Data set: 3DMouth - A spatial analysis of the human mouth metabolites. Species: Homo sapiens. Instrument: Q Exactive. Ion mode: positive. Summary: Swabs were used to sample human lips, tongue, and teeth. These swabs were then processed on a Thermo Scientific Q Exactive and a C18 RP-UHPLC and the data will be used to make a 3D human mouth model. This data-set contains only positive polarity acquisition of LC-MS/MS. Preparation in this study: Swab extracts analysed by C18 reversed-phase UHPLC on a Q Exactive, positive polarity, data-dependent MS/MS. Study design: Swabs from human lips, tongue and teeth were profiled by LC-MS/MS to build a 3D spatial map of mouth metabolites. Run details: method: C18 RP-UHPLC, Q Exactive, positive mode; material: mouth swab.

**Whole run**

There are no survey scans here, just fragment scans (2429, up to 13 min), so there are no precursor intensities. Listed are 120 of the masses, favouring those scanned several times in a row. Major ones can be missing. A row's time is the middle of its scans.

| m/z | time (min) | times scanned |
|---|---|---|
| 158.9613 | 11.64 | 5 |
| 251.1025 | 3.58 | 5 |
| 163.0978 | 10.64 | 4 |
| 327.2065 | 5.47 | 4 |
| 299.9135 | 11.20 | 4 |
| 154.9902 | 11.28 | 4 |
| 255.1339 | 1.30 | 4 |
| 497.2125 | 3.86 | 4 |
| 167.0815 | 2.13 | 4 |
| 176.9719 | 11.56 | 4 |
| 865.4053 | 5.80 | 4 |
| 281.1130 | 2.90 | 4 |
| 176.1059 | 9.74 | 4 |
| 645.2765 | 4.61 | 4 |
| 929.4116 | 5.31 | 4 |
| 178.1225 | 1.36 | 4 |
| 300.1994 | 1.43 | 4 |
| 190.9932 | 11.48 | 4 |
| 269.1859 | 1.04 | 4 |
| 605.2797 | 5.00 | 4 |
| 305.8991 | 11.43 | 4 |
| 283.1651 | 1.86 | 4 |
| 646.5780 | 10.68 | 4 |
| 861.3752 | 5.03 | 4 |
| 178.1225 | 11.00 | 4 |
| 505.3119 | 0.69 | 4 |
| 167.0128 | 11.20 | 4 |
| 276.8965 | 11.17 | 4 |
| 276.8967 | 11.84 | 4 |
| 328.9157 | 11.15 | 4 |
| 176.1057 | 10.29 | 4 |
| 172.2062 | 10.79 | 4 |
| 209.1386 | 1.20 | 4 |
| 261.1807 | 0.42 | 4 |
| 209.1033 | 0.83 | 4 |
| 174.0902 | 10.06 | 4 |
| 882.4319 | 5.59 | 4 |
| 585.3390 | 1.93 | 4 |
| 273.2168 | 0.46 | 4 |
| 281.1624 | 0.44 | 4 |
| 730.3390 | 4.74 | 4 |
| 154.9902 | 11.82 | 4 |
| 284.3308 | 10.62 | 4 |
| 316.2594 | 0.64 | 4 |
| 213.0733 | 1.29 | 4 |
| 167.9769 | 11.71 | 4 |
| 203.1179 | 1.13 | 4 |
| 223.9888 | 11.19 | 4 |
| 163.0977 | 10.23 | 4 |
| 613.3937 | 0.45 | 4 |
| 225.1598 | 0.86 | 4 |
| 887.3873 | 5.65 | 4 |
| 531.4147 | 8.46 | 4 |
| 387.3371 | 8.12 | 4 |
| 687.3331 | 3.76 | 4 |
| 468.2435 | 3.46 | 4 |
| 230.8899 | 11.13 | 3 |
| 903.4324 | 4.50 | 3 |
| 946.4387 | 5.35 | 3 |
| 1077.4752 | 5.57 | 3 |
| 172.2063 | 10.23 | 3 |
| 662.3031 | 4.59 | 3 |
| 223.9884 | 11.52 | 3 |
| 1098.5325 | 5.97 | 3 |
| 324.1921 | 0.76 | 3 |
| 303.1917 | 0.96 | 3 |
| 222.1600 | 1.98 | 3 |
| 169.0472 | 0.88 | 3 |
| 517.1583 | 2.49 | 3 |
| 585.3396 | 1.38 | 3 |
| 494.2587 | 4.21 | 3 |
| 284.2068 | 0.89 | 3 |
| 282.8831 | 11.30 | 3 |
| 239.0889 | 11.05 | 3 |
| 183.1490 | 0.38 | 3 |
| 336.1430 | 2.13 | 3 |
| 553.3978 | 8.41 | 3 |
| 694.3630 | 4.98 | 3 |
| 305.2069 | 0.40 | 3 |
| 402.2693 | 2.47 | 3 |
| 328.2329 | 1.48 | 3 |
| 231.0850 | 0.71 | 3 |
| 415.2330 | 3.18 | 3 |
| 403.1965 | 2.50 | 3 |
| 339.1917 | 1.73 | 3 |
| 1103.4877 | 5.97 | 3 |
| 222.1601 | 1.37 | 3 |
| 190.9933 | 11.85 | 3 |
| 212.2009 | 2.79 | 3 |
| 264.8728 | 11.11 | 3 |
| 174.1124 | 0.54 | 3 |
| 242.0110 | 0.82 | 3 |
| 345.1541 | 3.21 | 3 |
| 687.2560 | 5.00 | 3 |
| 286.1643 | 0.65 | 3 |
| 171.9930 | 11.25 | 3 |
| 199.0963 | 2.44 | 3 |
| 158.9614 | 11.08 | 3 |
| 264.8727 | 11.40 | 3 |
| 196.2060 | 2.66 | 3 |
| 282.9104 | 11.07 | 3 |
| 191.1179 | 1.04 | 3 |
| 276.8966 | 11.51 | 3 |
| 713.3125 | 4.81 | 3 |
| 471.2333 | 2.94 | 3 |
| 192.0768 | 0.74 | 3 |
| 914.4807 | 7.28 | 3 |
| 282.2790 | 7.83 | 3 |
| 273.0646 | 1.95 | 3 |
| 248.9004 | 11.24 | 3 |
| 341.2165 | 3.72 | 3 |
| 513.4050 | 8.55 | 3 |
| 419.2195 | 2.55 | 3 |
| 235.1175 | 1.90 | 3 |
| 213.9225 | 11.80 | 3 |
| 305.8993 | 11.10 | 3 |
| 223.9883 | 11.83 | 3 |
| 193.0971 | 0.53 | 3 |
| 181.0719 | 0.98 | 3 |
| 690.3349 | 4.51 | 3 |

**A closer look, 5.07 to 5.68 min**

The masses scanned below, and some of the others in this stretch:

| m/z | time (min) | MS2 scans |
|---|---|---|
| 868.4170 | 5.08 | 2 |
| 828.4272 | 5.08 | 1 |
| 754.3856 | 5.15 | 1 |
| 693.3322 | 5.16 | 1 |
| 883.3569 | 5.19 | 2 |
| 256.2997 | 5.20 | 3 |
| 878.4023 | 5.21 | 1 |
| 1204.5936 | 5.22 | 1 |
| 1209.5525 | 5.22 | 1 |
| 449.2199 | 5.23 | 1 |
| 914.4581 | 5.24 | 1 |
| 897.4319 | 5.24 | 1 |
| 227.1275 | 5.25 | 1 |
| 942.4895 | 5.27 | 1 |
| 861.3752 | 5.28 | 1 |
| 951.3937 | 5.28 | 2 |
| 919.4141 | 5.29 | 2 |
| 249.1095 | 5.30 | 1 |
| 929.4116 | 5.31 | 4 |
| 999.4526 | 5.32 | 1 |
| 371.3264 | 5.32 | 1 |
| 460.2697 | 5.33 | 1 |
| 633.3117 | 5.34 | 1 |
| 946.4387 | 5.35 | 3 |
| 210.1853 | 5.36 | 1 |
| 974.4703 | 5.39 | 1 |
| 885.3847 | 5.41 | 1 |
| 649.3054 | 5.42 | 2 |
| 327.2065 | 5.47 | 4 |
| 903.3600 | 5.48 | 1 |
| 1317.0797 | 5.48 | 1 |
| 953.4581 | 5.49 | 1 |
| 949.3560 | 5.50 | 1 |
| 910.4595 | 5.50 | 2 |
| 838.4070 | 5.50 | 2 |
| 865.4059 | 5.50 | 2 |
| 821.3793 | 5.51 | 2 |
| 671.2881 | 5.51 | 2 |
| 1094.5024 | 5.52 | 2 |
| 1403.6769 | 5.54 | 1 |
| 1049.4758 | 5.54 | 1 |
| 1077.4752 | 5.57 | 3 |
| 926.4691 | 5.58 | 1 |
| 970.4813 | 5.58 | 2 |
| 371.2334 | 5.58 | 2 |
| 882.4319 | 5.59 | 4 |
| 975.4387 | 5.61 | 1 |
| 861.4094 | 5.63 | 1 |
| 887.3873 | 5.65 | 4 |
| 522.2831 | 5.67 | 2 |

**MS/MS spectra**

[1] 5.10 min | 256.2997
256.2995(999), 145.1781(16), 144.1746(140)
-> Ion formula C17H38N+; adduct and structure open.
Fragment ions: 144.1746 C9H22N+; 256.2995 C17H38N+ (precursor)

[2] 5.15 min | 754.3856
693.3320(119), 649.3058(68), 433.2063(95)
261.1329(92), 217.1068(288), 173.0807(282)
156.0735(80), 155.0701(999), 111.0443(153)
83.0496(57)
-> C34H60NO17+; most likely C34H56O17 as [M+NH4]+. No structure assigned.
Fragment ions: 83.0496 C5H7O+; 111.0443 C6H7O2+; 173.0807 C8H13O4+; 217.1068 C10H17O5+; 261.1329 C12H21O6+; 433.2063 C20H33O10+; 649.3058 C30H49O15+; 693.3320 C32H53O16+ (C2H7NO lost)

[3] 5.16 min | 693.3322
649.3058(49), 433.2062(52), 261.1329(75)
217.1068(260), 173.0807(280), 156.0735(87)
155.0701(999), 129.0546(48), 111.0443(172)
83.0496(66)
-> C32H53O16+; most likely C32H52O16 as [M+H]+. No structure assigned.
Fragment ions: 83.0496 C5H7O+; 111.0443 C6H7O2+; 129.0546 C6H9O3+; 173.0807 C8H13O4+; 217.1068 C10H17O5+; 261.1329 C12H21O6+; 433.2062 C20H33O10+; 649.3058 C30H49O15+ (C2H4O lost)

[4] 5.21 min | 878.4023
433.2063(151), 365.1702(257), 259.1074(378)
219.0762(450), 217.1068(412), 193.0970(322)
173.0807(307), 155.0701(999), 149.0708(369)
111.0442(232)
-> Best ion formula, uncertain: C41H60N5O16+.
Fragment ions: 111.0442 C6H7O2+; 149.0708 C8H9N2O+; 193.0970 C10H13N2O2+; 219.0762 C11H11N2O3+

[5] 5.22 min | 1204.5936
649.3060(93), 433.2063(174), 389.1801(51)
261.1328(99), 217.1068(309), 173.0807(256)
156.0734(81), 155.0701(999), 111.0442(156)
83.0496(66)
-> C54H94NO28+; most likely C54H90O28 as [M+NH4]+. No structure assigned.
Fragment ions: 83.0496 C5H7O+; 111.0442 C6H7O2+; 173.0807 C8H13O4+; 217.1068 C10H17O5+; 261.1328 C12H21O6+

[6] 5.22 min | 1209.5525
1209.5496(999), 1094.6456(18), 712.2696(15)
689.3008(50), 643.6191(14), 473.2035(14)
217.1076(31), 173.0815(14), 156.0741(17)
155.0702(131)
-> Appears at about the same time as scan 5, and together they fit one molecule, C54H90O28, as [M+NH4]+ there and [M+Na]+ here. From this scan alone: Best ion formula, uncertain: C56H89O28+. This ion alone may not settle the call.
Fragment ions: 173.0815 C8H13O4+; 217.1076 C10H17O5+; 473.2035 C22H33O11+; 1209.5496 C56H89O28+ (precursor)

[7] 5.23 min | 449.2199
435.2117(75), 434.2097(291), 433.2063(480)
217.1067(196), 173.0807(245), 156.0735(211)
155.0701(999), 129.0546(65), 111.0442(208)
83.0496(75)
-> Best ion formula, uncertain: C28H30N2NaO2+. This ion alone may not settle the call.
Fragment ions: 83.0496 C5H7O+; 111.0442 C6H7O2+

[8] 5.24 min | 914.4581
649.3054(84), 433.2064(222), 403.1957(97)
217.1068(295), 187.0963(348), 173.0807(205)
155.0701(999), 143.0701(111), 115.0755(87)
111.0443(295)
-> C41H72NO21+; most likely C41H68O21 as [M+NH4]+. No structure assigned.
Fragment ions: 111.0443 C6H7O2+; 115.0755 C6H11O2+; 143.0701 C7H11O3+; 173.0807 C8H13O4+; 187.0963 C9H15O4+; 217.1068 C10H17O5+; 649.3054 C30H49O15+

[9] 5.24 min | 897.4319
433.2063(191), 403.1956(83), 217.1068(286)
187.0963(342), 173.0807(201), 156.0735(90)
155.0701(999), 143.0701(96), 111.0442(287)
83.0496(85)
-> Elutes with scan 8, and together they fit one molecule, C41H68O21, as [M+NH4]+ there and [M+H]+ here. The ion is then C41H69O21+.
Fragment ions: 83.0496 C5H7O+; 111.0442 C6H7O2+; 143.0701 C7H11O3+; 173.0807 C8H13O4+; 187.0963 C9H15O4+; 217.1068 C10H17O5+

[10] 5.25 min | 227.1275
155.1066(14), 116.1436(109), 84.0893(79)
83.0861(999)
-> [M+H]+ of C12H18O4; best candidate, uncertain: 1,6-Bis(acryloyloxy)hexane, C=CC(=O)OCCCCCCOC(=O)C=C.
Structure candidates for C12H18O4 [M+H]+, most likely first: 1,6-Bis(acryloyloxy)hexane, C=CC(=O)OCCCCCCOC(=O)C=C: 0.62; something else: 0.38
Fragment ions: 83.0861 C6H11+

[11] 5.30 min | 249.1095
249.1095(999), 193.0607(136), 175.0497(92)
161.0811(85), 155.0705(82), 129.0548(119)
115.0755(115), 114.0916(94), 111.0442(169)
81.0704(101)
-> Comes out with scan 10, and together they fit one molecule, C12H18O4, as [M+H]+ there and [M+Na]+ here. The ion is then C12H18NaO4+.
Fragment ions: 81.0704 C6H9+; 111.0442 C6H7O2+; 115.0755 C6H11O2+; 129.0548 C6H9O3+; 161.0811 C7H13O4+ (C5H5Na lost); 249.1095 C12H18NaO4+ (precursor)

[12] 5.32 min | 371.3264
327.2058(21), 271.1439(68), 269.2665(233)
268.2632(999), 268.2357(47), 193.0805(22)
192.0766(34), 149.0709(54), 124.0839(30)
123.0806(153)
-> Best ion formula, uncertain: C21H43N2O3+.
Fragment ions: 123.0806 C8H11O+; 268.2632 C17H34NO+

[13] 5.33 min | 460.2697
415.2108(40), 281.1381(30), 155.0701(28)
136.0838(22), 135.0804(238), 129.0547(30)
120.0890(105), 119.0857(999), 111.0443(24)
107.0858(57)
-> Best ion formula, uncertain: C26H38NO6+. This scan alone may not settle the call.
Fragment ions: 107.0858 C8H11+; 119.0857 C9H11+; 135.0804 C9H11O+; 415.2108 C24H31O6+ (C2H7N lost)

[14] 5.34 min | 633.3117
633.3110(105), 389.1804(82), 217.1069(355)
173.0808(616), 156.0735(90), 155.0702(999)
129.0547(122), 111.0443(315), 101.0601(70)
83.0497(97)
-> Best ion formula, uncertain: C30H49O14+.
Fragment ions: 83.0497 C5H7O+; 101.0601 C5H9O2+; 111.0443 C6H7O2+; 129.0547 C6H9O3+; 173.0808 C8H13O4+; 217.1069 C10H17O5+; 389.1804 C18H29O9+; 633.3110 C30H49O14+ (precursor)

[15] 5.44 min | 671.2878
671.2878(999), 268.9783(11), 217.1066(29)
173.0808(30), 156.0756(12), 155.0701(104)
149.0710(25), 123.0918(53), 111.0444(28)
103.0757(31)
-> C30H48NaO15+; most likely C30H48O15 as [M+Na]+. No structure assigned. Class: Carboxylic acids and derivatives. This ion alone may not settle the call.
Fragment ions: 103.0757 C5H11O2+; 111.0444 C6H7O2+; 671.2878 C30H48NaO15+ (precursor)

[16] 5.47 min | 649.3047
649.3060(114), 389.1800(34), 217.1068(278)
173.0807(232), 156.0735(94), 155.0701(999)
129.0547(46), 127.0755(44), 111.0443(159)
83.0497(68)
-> Best ion formula, uncertain: C30H49O15+.
Structure candidates for C30H48O15 [M+H]+, most likely first: O=C1CCCCC(=O)OCCOCCOC(=O)CCCCC(=O)OCCOCCOC(=O)CCCCC(=O)OCCOCCO1 (in silico): 0.22; something else: 0.78
Fragment ions: 83.0497 C5H7O+; 111.0443 C6H7O2+; 127.0755 C7H11O2+; 129.0547 C6H9O3+; 173.0807 C8H13O4+; 217.1068 C10H17O5+; 649.3060 C30H49O15+ (precursor)

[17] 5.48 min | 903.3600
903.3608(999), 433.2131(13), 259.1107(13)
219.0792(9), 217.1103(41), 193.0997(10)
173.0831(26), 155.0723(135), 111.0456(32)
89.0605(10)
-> C40H64KO20+; most likely C40H64O20 as [M+K]+. No structure assigned. This ion alone may not settle the call.
Fragment ions: 89.0605 C4H9O2+; 111.0456 C6H7O2+; 173.0831 C8H13O4+; 903.3608 C40H64KO20+ (precursor)

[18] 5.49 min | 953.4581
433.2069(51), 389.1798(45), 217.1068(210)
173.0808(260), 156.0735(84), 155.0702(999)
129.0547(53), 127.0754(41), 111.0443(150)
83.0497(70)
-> Best ion formula, uncertain: C44H73O22+. This ion alone may not settle the call.
Fragment ions: 83.0497 C5H7O+; 111.0443 C6H7O2+; 127.0754 C7H11O2+; 129.0547 C6H9O3+; 173.0808 C8H13O4+; 217.1068 C10H17O5+

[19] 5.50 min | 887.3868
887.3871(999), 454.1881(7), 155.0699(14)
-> Best ion formula, uncertain: C40H64NaO20+. This scan alone may not settle the call.

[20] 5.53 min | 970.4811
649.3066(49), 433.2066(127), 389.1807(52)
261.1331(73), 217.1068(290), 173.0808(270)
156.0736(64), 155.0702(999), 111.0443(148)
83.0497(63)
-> Best ion formula, uncertain: C44H76NO22+.
Fragment ions: 83.0497 C5H7O+; 111.0443 C6H7O2+; 173.0808 C8H13O4+; 217.1068 C10H17O5+; 261.1331 C12H21O6+; 389.1807 C18H29O9+; 649.3066 C30H49O15+

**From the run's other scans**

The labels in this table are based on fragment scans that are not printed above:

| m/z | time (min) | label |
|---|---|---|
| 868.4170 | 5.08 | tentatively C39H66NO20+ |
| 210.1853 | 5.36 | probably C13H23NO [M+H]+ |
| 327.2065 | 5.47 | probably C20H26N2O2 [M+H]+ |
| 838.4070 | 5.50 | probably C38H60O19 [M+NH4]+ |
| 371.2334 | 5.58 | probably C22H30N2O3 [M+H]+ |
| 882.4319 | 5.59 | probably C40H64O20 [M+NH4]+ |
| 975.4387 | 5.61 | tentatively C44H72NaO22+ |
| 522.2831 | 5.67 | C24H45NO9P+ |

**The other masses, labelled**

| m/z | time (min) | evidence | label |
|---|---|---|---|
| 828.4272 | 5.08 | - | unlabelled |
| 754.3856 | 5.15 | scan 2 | probably C34H56O17 [M+NH4]+ |
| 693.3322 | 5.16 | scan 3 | probably C32H52O16 [M+H]+ |
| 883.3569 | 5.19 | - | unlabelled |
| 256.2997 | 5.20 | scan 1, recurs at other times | C17H38N+ (perhaps background, or a peak's tail) |
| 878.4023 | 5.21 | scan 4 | tentatively C41H60N5O16+ |
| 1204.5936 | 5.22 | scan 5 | probably C54H90O28 [M+NH4]+ |
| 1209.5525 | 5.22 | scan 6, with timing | tentatively C56H89O28+, though it may just be [M+Na]+ of the molecule that gives 1204.5936 (C54H90O28) |
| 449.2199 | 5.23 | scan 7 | tentatively C28H30N2NaO2+ |
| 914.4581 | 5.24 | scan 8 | probably C41H68O21 [M+NH4]+ |
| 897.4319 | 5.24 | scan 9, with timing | probably [M+H]+ of the molecule that gives 914.4581 (C41H68O21) |
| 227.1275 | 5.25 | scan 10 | tentatively 1,6-Bis(acryloyloxy)hexane, C12H18O4 [M+H]+, usually a lab contaminant |
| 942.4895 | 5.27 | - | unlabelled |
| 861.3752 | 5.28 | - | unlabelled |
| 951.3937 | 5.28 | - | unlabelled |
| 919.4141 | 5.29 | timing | probably [M+Na]+ of the molecule that gives 914.4581 (C41H68O21) |
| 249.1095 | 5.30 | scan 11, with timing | probably [M+Na]+ of the molecule that gives 227.1275 (tentatively 1,6-Bis(acryloyloxy)hexane), usually a lab contaminant |
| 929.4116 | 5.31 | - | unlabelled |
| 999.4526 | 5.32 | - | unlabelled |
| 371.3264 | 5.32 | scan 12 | tentatively C21H43N2O3+ |
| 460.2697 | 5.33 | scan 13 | tentatively C26H38NO6+ |
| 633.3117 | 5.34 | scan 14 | tentatively C30H49O14+ |
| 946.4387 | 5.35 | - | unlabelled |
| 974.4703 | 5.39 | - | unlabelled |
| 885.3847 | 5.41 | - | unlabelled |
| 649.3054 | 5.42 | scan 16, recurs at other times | tentatively C30H49O15+ (perhaps background, or a peak's tail) |
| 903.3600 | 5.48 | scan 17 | probably C40H64O20 [M+K]+ |
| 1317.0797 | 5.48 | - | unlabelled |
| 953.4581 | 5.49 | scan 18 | tentatively C44H73O22+ |
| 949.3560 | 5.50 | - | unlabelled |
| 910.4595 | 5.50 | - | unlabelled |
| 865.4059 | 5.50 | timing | probably [M+H]+ of the molecule that gives 903.3600 (C40H64O20) |
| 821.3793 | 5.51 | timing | probably [M+H]+ of the molecule that gives 838.4070 (C38H60O19) |
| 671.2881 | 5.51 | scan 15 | probably C30H48O15 [M+Na]+ |
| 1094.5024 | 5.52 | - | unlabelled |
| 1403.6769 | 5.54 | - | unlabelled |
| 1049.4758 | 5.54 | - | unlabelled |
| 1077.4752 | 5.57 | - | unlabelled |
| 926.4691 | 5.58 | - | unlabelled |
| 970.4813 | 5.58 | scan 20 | tentatively C44H76NO22+ |
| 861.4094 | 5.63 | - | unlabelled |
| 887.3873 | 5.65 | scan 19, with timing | probably [M+Na]+ of the molecule that gives 882.4319 (C40H64O20) |

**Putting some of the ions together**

- At 5.24 min, 3 masses probably come from one molecule, C41H68O21: 914.4581 [M+NH4]+, 897.4319 [M+H]+ and 919.4141 [M+Na]+.
- At 5.25 min, 2 masses probably come from one molecule, tentatively 1,6-Bis(acryloyloxy)hexane (C12H18O4), usually a lab contaminant: 227.1275 [M+H]+ and 249.1095 [M+Na]+.
- At 5.48 min, 2 masses probably come from one molecule, C40H64O20: 903.3600 [M+K]+ and 865.4059 [M+H]+.
- At 5.50 min, 2 masses probably come from one molecule, C38H60O19: 838.4070 [M+NH4]+ and 821.3793 [M+H]+.
- At 5.59 min, 2 masses probably come from one molecule, C40H64O20: 882.4319 [M+NH4]+ and 887.3873 [M+Na]+.